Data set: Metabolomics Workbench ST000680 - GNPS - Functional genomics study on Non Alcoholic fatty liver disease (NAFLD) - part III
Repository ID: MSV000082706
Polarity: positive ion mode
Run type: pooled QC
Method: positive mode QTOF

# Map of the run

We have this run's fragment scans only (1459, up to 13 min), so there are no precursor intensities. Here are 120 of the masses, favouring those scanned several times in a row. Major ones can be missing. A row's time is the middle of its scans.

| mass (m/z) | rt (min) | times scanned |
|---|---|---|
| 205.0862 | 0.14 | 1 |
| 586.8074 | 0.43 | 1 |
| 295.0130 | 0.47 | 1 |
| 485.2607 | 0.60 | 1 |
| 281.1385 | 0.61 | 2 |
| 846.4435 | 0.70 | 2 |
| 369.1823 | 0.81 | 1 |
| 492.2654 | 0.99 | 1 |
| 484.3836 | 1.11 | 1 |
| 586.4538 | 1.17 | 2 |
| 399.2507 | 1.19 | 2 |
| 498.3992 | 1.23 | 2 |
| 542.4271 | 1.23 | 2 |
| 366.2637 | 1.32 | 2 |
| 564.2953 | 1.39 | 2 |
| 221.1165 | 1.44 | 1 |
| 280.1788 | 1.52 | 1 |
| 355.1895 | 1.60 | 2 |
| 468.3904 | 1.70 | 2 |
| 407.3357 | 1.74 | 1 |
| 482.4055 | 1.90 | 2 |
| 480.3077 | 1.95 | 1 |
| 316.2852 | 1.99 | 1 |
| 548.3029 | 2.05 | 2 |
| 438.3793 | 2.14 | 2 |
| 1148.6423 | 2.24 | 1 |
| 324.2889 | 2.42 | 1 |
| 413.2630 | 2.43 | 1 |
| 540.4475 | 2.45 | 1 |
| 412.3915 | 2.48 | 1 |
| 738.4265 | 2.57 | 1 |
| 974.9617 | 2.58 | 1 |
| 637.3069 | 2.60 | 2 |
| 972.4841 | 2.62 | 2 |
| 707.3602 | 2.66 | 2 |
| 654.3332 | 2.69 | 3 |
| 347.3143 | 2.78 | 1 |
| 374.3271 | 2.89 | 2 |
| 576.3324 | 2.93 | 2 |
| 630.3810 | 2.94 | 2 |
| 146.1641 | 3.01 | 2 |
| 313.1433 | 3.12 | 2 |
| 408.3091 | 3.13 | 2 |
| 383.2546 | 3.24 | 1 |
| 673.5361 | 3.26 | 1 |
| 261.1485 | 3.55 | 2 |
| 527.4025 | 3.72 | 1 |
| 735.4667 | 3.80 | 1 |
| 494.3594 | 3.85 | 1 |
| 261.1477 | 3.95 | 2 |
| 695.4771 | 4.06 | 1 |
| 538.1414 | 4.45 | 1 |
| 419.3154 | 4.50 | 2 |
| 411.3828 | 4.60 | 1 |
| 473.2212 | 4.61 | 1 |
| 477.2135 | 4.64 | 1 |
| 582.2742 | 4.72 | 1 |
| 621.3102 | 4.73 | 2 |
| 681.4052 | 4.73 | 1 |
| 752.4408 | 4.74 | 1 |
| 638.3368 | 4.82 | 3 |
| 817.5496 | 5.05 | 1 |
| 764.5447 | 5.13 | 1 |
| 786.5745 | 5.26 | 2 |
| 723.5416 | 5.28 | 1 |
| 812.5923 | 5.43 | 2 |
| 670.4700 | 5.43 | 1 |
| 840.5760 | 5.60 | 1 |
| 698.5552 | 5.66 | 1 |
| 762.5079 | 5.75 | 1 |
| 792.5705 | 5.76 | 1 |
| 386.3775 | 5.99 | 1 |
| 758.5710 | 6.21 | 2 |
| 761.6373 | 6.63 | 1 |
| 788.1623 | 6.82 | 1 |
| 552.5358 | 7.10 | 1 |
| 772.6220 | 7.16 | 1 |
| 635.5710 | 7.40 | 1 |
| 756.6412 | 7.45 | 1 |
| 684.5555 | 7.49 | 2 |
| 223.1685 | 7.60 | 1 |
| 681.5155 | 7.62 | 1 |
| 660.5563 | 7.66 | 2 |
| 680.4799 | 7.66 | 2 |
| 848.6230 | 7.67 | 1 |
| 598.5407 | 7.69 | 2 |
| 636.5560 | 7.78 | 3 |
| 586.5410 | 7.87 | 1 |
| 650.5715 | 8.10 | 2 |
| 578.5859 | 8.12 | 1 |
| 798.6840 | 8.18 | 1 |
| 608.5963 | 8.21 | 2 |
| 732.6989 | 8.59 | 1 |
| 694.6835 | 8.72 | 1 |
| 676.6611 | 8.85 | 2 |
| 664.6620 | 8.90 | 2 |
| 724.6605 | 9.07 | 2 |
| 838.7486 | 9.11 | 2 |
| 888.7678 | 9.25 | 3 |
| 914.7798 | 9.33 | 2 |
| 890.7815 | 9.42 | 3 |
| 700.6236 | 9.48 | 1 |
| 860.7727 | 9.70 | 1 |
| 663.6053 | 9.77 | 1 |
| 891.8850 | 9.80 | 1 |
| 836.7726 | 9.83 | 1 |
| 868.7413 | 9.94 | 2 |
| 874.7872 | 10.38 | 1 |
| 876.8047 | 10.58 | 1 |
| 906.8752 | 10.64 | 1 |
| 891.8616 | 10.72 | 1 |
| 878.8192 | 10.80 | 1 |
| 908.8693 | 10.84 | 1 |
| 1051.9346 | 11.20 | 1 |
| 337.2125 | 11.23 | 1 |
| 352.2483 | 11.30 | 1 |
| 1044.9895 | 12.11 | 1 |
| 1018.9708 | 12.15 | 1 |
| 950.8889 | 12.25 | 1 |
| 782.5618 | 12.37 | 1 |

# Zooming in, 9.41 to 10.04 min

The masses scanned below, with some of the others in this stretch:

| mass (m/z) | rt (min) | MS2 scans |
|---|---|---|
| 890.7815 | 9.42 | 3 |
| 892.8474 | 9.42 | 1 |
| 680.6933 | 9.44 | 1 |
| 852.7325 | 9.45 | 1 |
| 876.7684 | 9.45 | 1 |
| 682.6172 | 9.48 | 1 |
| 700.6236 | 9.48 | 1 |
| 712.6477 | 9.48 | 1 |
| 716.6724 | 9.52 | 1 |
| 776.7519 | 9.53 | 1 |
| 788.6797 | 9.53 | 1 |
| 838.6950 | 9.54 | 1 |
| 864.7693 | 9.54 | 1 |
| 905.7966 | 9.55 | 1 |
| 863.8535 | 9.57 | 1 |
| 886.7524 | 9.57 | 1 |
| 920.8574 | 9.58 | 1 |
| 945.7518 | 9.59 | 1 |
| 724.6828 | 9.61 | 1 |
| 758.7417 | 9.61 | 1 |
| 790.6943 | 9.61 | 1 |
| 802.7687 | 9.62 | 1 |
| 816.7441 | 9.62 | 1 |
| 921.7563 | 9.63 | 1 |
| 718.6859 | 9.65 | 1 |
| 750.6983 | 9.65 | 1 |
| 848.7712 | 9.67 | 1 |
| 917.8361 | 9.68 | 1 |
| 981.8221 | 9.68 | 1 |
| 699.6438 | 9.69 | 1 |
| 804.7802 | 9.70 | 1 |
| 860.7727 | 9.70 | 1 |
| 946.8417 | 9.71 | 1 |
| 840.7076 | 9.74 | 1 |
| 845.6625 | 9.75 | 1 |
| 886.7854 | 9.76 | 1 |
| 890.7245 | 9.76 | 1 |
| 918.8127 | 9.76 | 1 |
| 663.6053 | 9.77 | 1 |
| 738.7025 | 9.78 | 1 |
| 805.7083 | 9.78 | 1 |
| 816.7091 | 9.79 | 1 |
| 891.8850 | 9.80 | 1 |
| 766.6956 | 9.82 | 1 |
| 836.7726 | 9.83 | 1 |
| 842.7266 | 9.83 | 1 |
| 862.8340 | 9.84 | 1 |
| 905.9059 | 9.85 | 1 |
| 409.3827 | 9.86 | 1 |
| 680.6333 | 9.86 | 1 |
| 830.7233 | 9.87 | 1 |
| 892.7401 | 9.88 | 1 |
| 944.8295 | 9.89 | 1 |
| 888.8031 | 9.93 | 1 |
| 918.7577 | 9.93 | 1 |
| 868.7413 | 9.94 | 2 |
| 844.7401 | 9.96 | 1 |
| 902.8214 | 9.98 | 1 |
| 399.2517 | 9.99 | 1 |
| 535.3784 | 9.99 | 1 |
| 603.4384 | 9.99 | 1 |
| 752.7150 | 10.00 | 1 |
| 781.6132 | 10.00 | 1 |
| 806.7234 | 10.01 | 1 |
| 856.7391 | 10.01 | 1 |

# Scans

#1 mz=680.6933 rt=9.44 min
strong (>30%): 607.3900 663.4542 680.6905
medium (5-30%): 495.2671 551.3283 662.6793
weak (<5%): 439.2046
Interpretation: Ion formula C44H90NO3+; adduct and structure open. Some main peaks are unassigned, so the spectrum may be mixed.

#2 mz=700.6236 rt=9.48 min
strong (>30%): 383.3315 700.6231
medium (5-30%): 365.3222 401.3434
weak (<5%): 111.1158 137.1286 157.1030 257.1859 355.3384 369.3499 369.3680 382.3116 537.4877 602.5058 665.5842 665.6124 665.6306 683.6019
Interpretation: Likely formula C45H78O4 ([M+NH4]+, ion C45H82NO4+). Estimated probability 0.91. Class: Steroids and steroid derivatives.
Annotated peaks: m/z 700.6231 precursor; m/z 683.6019 C45H79O4+ (loss of NH3); m/z 665.5842 C45H77O3+ (loss of H2O + NH3); m/z 401.3434 C27H45O2+; m/z 383.3315 C27H43O+; m/z 382.3116 C26H40NO+; m/z 365.3222 C27H41+; m/z 355.3384 C26H43+

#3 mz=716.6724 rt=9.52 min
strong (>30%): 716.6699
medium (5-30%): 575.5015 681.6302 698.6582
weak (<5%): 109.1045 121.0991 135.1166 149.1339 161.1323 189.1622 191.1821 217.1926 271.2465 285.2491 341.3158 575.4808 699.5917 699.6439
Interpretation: Formula candidates: C45H86N3O3+ 0.28. Precursor loses NH3 to 699.6439, H2O to 698.6582. Fragments with one fitting formula: 161.1323 C12H17+, 135.1166 C10H15+.

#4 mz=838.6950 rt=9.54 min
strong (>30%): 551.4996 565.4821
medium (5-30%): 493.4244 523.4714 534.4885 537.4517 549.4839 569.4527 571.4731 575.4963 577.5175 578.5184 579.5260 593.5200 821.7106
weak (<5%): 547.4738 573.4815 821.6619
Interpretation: Ion formula C53H92NO6+; adduct and structure open. Estimated probability 0.98. Class: Glycerolipids.
Annotated peaks: m/z 821.6619 C53H89O6+ (loss of NH3); m/z 578.5184 C36H68NO4+; m/z 577.5175 C37H69O4+; m/z 571.4731 C37H63O4+; m/z 565.4821 C35H65O5+; m/z 547.4738 C35H63O4+; m/z 537.4517 C33H61O5+; m/z 534.4885 C34H64NO3+; m/z 523.4714 C33H63O4+; m/z 493.4244 C31H57O4+

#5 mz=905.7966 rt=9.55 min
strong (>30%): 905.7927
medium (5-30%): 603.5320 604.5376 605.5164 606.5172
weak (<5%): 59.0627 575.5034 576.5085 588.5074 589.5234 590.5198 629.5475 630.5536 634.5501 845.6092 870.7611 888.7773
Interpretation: Tentative composition C55H105N2O7+. Another ion of the same compound would help confirm this. Estimated probability 0.83.
Annotated peaks: m/z 905.7927 precursor; m/z 870.7611 C55H100NO6+ (loss of H2O + NH3); m/z 605.5164 C38H69O5+

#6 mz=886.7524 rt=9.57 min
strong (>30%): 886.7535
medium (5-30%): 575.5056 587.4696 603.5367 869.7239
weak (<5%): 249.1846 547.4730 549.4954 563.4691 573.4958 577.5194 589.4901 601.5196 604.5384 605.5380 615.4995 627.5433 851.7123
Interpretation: Tentative composition C53H101NNaO7+. Another ion of the same compound would help confirm this. Estimated probability 0.86.
Annotated peaks: m/z 886.7535 precursor; m/z 869.7239 C53H98NaO7+ (loss of NH3); m/z 615.4995 C37H68NaO5+; m/z 605.5380 C35H73O7+; m/z 249.1846 C16H25O2+

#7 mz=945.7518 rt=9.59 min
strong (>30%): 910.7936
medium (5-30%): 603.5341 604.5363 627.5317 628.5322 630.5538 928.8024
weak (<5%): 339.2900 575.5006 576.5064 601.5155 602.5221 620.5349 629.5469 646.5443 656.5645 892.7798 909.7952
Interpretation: Ion formula C59H102NaO7+; adduct and structure open. Another ion of the same compound would help confirm this.

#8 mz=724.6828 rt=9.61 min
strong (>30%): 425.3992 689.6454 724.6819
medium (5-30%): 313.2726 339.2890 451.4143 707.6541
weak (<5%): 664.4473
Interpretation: Fragments are those of a diacylglycerol. Mass fits DG 42:1, C45H86O5, as [M+NH4]+.
Annotated peaks: m/z 724.6819 precursor; m/z 707.6541 C45H87O5+ (loss of NH3); m/z 689.6454 C45H85O4+ (loss of H2O + NH3); m/z 451.4143 C29H55O3+; m/z 425.3992 C27H53O3+; m/z 339.2890 C21H39O3+; m/z 313.2726 C19H37O3+

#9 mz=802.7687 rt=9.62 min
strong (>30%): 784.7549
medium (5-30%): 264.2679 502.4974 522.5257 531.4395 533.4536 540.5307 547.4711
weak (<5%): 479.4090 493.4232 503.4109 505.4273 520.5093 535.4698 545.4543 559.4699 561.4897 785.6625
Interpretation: Likely formula C52H99NO4 ([M+H]+, ion C52H100NO4+). Estimated probability 0.78.
Structure candidates for C52H99NO4 [M+H]+, most likely first: 0.37 CCCCCCCCC=CCCCCCCCC(=O)OCC(NC(=O)CCCCCCCCCCCCCCC)C(O)C=CCCCCCCCCCCCCC; 0.06 CCCCCCCCC=CCCCCCCCC(=O)NC(COC(=O)CCCCCCCCCCCCCCC)C(O)C=CCCCCCCCCCCCCC; 0.57 other
Annotated peaks: m/z 784.7549 C52H98NO3+ (loss of H2O); m/z 547.4711 C35H63O4+; m/z 533.4536 C34H61O4+; m/z 522.5257 C34H68NO2+; m/z 520.5093 C34H66NO2+; m/z 502.4974 C34H64NO+; m/z 264.2679 C18H34N+

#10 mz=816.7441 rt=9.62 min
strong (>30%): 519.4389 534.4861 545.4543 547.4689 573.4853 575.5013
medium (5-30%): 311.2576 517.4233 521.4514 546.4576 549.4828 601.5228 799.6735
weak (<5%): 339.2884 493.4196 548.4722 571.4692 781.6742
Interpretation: Tentative composition C52H98NO5+. Estimated probability 0.56.
Annotated peaks: m/z 601.5228 C39H69O4+; m/z 575.5013 C37H67O4+; m/z 573.4853 C37H65O4+; m/z 547.4689 C35H63O4+; m/z 545.4543 C35H61O4+; m/z 534.4861 C34H64NO3+; m/z 519.4389 C33H59O4+; m/z 517.4233 C33H57O4+; m/z 311.2576 C19H35O3+

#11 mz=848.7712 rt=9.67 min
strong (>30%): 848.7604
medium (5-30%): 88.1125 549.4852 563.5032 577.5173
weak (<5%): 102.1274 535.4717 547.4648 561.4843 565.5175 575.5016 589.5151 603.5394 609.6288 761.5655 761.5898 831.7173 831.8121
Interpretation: Formula only (level 4): ion C53H102NO6+; adduct uncertain.
Annotated peaks: m/z 603.5394 C39H71O4+; m/z 577.5173 C37H69O4+; m/z 575.5016 C37H67O4+; m/z 565.5175 C36H69O4+; m/z 563.5032 C36H67O4+; m/z 561.4843 C36H65O4+; m/z 549.4852 C35H65O4+; m/z 535.4717 C34H63O4+; m/z 102.1274 C6H16N+; m/z 88.1125 C5H14N+

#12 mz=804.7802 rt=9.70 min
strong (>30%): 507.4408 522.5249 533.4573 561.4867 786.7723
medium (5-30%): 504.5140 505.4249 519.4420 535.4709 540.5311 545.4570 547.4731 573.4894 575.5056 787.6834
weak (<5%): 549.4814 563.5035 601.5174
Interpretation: Tentative composition C52H102NO4+.

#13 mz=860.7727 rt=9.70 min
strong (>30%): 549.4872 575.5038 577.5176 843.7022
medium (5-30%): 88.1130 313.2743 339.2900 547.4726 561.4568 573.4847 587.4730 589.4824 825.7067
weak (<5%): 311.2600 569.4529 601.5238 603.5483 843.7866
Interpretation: Ion formula C54H102NO6+; adduct and structure open. Estimated probability 0.99.
Annotated peaks: m/z 589.4824 C37H65O5+; m/z 577.5176 C37H69O4+; m/z 575.5038 C37H67O4+; m/z 573.4847 C37H65O4+; m/z 549.4872 C35H65O4+; m/z 547.4726 C35H63O4+; m/z 339.2900 C21H39O3+; m/z 313.2743 C19H37O3+

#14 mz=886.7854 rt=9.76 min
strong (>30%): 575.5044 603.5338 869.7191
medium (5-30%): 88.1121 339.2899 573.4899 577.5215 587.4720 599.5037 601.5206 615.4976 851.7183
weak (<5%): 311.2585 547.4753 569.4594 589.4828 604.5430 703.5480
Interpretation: Ion formula C56H104NO6+; adduct and structure open. Estimated probability 0.98.
Annotated peaks: m/z 615.4976 C39H67O5+; m/z 603.5338 C39H71O4+; m/z 601.5206 C39H69O4+; m/z 599.5037 C39H67O4+; m/z 577.5215 C37H69O4+; m/z 575.5044 C37H67O4+; m/z 573.4899 C37H65O4+; m/z 339.2899 C21H39O3+

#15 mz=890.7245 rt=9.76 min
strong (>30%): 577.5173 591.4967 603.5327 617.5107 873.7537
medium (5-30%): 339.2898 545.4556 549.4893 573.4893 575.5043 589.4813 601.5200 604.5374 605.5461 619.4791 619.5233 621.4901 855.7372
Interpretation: Ion formula C55H97NNaO6+; adduct and structure open. Another ion of the same compound would help confirm this. Estimated probability 0.93.
Annotated peaks: m/z 605.5461 C37H74NaO4+; m/z 339.2898 C21H39O3+

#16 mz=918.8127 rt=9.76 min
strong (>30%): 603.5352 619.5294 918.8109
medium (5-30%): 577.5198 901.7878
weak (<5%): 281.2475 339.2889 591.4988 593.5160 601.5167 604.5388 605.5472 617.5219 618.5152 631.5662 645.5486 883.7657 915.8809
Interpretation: Tentative composition C57H108NO7+.
Annotated peaks: m/z 918.8109 precursor; m/z 901.7878 C57H105O7+ (loss of NH3); m/z 619.5294 C39H71O5+; m/z 603.5352 C39H71O4+; m/z 591.4988 C37H67O5+; m/z 577.5198 C37H69O4+

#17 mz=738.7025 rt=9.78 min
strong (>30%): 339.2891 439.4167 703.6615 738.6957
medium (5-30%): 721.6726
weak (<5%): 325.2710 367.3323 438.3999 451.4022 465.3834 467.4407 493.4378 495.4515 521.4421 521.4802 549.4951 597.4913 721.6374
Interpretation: [M+NH4]+ of DG 18:1_25:0, C46H88O5 (rule-based lipid annotation). Double-bond positions are not determined.
Annotated peaks: m/z 738.6957 precursor; m/z 721.6726 C46H89O5+ (loss of NH3); m/z 703.6615 C46H87O4+ (loss of H2O + NH3); m/z 439.4167 C28H55O3+; m/z 339.2891 C21H39O3+

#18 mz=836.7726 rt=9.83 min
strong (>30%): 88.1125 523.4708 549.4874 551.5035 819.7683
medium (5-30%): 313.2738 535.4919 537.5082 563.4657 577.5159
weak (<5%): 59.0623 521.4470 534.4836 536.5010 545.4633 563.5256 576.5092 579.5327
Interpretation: Ion formula C52H102NO6+; adduct and structure open. Estimated probability 0.93.
Annotated peaks: m/z 577.5159 C37H69O4+; m/z 551.5035 C35H67O4+; m/z 549.4874 C35H65O4+; m/z 523.4708 C33H63O4+; m/z 313.2738 C19H37O3+

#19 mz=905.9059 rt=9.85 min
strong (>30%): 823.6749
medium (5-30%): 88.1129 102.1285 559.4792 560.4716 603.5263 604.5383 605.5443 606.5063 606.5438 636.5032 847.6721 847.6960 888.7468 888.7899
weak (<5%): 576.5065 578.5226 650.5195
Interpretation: Fragments with one fitting formula: 102.1285 C6H16N+, 88.1129 C5H14N+.

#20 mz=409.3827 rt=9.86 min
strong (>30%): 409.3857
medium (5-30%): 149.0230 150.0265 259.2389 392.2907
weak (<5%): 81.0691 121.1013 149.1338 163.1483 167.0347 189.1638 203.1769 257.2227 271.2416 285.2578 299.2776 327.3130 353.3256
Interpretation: Tentative composition C30H49+. This spectrum alone may not be enough to confirm it.

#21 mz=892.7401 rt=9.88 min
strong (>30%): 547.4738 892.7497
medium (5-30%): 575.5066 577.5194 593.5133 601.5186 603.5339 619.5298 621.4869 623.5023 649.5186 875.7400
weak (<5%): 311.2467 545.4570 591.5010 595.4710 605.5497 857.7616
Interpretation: Formula only (level 4): ion C57H98NO6+; adduct uncertain.
Annotated peaks: m/z 892.7497 precursor; m/z 875.7400 C57H97NO5+•; m/z 649.5186 C43H69O4+; m/z 623.5023 C41H67O4+; m/z 621.4869 C41H65O4+; m/z 619.5298 C39H71O5+; m/z 605.5497 C39H73O4+; m/z 603.5339 C39H71O4+; m/z 601.5186 C39H69O4+; m/z 595.4710 C39H63O4+; m/z 593.5133 C37H69O5+; m/z 591.5010 C37H67O5+; m/z 577.5194 C37H69O4+; m/z 547.4738 C35H63O4+; m/z 545.4570 C35H61O4+

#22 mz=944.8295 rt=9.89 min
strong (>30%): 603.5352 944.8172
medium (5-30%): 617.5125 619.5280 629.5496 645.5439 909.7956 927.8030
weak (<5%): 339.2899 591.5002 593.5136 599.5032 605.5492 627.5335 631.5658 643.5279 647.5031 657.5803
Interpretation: Likely formula C59H106O7 ([M+NH4]+, ion C59H110NO7+). Estimated probability 0.96. Class: Glycerolipids.
Annotated peaks: m/z 927.8030 C59H107O7+ (loss of NH3); m/z 909.7956 C59H105O6+ (loss of H2O + NH3); m/z 657.5803 C43H77O4+; m/z 645.5439 C41H73O5+; m/z 631.5658 C41H75O4+; m/z 629.5496 C41H73O4+; m/z 627.5335 C41H71O4+; m/z 619.5280 C39H71O5+; m/z 617.5125 C39H69O5+; m/z 605.5492 C39H73O4+; m/z 603.5352 C39H71O4+; m/z 599.5032 C39H67O4+; m/z 593.5136 C37H69O5+; m/z 591.5002 C37H67O5+; m/z 339.2899 C21H39O3+

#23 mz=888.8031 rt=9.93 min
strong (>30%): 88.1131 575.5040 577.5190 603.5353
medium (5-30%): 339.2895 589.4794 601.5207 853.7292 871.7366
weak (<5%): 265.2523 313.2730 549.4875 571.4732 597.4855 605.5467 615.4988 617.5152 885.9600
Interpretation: Tentative composition C56H106NO6+. Estimated probability 0.54.
Annotated peaks: m/z 603.5353 C39H71O4+; m/z 601.5207 C39H69O4+; m/z 589.4794 C37H65O5+; m/z 577.5190 C37H69O4+; m/z 575.5040 C37H67O4+; m/z 339.2895 C21H39O3+

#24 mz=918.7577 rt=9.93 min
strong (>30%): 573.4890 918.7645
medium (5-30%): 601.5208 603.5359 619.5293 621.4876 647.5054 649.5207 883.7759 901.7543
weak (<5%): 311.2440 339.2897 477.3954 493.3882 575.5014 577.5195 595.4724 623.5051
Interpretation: Formula only (level 4): ion C59H100NO6+; adduct uncertain.
Annotated peaks: m/z 918.7645 precursor; m/z 901.7543 C59H99NO5+•; m/z 649.5207 C43H69O4+; m/z 647.5054 C43H67O4+; m/z 623.5051 C41H67O4+; m/z 621.4876 C41H65O4+; m/z 619.5293 C39H71O5+; m/z 603.5359 C39H71O4+; m/z 601.5208 C39H69O4+; m/z 595.4724 C39H63O4+; m/z 577.5195 C37H69O4+; m/z 575.5014 C37H67O4+; m/z 573.4890 C37H65O4+; m/z 493.3882 C30H53O5+; m/z 477.3954 C30H53O4+; m/z 339.2897 C21H39O3+

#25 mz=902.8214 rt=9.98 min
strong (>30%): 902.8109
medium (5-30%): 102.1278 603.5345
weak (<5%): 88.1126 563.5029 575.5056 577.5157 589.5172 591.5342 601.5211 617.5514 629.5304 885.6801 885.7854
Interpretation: Ion formula C57H108NO6+; adduct and structure open. Estimated probability 0.99.
Annotated peaks: m/z 902.8109 precursor; m/z 885.7854 C57H105O6+ (loss of NH3); m/z 603.5345 C39H71O4+; m/z 601.5211 C39H69O4+; m/z 589.5172 C38H69O4+; m/z 577.5157 C37H69O4+; m/z 575.5056 C37H67O4+; m/z 563.5029 C36H67O4+

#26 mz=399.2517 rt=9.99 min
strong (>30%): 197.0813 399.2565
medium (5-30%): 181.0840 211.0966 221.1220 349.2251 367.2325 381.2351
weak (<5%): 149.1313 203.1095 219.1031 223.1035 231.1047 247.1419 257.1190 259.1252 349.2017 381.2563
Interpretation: Tentative composition C25H35O4+. This scan alone may not settle the call.

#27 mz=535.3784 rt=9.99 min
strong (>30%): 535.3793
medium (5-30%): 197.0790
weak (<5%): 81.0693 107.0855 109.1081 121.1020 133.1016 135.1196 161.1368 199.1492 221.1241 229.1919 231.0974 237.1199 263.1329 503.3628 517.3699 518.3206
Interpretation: Fragments with one fitting formula: 133.1016 C10H13+, 121.1020 C9H13+, 107.0855 C8H11+, 81.0693 C6H9+.

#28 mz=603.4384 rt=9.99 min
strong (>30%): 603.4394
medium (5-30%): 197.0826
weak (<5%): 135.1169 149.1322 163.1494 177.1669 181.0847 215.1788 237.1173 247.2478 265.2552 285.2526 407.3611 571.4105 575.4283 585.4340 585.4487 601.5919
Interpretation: Precursor loses CH4O to 571.4105. Fragments with one fitting formula: 163.1494 C12H19+, 149.1322 C11H17+, 135.1169 C10H15+.

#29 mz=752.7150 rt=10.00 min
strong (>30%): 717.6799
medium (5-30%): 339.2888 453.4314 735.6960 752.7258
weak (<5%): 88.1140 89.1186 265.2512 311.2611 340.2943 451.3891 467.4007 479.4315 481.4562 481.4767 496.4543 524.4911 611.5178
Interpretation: [M+NH4]+ of DG 18:1_26:0, C47H90O5 (rule-based lipid annotation). Chain lengths come from the fragments; sn-positions and double-bond positions are open.
Annotated peaks: m/z 717.6799 C47H89O4+ (loss of H2O + NH3); m/z 453.4314 C29H57O3+; m/z 339.2888 C21H39O3+

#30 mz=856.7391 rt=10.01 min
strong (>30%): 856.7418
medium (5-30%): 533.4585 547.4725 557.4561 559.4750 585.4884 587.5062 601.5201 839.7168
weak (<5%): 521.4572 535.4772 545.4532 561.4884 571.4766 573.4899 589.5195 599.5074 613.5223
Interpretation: Ion formula C54H98NO6+; adduct and structure open. Estimated probability 0.99.
Annotated peaks: m/z 856.7418 precursor; m/z 839.7168 C54H95O6+ (loss of NH3); m/z 613.5223 C40H69O4+; m/z 601.5201 C39H69O4+; m/z 599.5074 C39H67O4+; m/z 589.5195 C38H69O4+; m/z 587.5062 C38H67O4+; m/z 585.4884 C38H65O4+; m/z 573.4899 C37H65O4+; m/z 571.4766 C37H63O4+; m/z 561.4884 C36H65O4+; m/z 559.4750 C36H63O4+; m/z 557.4561 C36H61O4+; m/z 547.4725 C35H63O4+; m/z 545.4532 C35H61O4+; m/z 535.4772 C37H61NO+•; m/z 533.4585 C34H61O4+; m/z 521.4572 C33H61O4+

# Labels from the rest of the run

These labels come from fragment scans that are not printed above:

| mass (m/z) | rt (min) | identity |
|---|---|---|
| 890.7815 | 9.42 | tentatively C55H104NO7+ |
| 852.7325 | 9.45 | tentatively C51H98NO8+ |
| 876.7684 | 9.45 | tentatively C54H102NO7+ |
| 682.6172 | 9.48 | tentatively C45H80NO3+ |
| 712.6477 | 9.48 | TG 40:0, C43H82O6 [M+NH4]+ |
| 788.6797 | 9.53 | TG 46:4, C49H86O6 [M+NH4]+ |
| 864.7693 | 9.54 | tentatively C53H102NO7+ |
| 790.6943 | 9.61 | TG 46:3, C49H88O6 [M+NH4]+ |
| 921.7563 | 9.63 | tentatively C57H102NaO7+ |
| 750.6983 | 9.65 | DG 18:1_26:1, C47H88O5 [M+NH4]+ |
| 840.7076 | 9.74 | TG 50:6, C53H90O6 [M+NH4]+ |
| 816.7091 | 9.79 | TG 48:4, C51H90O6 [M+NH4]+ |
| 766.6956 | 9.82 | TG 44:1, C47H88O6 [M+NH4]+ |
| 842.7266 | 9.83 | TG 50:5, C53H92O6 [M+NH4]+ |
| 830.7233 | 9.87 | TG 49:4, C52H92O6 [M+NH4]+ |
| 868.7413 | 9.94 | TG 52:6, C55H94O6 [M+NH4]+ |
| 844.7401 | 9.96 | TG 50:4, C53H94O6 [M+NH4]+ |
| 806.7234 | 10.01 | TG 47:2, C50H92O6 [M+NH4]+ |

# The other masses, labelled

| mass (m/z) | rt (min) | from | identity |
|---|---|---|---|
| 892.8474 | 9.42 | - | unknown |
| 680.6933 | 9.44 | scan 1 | probably C44H90NO3+ (the spectrum may be mixed) |
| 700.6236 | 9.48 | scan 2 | probably C45H78O4 [M+NH4]+ |
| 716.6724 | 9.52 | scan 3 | unknown |
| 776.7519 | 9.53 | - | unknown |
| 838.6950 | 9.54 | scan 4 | C53H92NO6+ |
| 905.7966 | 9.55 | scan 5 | tentatively C55H105N2O7+ |
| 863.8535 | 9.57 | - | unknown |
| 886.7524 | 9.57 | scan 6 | tentatively C53H101NNaO7+ |
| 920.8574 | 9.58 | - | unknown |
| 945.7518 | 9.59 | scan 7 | probably C59H102NaO7+ |
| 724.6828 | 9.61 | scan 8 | DG 42:1, C45H86O5 [M+NH4]+ |
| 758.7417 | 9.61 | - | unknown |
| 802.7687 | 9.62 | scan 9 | probably C52H99NO4 [M+H]+ |
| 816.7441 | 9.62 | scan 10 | tentatively C52H98NO5+ |
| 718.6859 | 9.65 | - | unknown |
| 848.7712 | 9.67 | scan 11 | C53H102NO6+ |
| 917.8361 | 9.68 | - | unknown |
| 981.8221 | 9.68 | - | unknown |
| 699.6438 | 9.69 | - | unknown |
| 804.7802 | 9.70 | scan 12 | tentatively C52H102NO4+ |
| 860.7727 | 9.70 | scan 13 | C54H102NO6+ |
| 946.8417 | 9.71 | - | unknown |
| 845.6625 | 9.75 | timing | probably [M+Na]+ of the molecule that gives 840.7076 (TG 50:6) |
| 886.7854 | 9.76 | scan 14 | C56H104NO6+ |
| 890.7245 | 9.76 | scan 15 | probably C55H97NNaO6+ |
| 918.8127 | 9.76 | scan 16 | tentatively C57H108NO7+ |
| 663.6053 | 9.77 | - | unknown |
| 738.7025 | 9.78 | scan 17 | DG 18:1_25:0, C46H88O5 [M+NH4]+ |
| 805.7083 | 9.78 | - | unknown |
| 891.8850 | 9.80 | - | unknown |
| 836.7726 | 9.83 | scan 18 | C52H102NO6+ |
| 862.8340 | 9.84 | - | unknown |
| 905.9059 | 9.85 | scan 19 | unknown |
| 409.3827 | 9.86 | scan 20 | tentatively C30H49+ |
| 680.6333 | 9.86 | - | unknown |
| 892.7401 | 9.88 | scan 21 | C57H98NO6+ |
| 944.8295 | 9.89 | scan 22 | probably C59H106O7 [M+NH4]+ |
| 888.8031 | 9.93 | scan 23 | tentatively C56H106NO6+ |
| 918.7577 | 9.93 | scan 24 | C59H100NO6+ |
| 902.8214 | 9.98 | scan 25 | C57H108NO6+ |
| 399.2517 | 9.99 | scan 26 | tentatively C25H35O4+ |
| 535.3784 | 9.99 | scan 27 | unknown |
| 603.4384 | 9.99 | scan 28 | unknown |
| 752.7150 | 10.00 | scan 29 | DG 18:1_26:0, C47H90O5 [M+NH4]+ |
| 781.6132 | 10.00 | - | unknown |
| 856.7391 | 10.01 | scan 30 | C54H98NO6+ |

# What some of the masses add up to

- At 9.74 min, 2 masses probably come from one molecule, TG 50:6 (C53H90O6): 840.7076 [M+NH4]+ and 845.6625 [M+Na]+.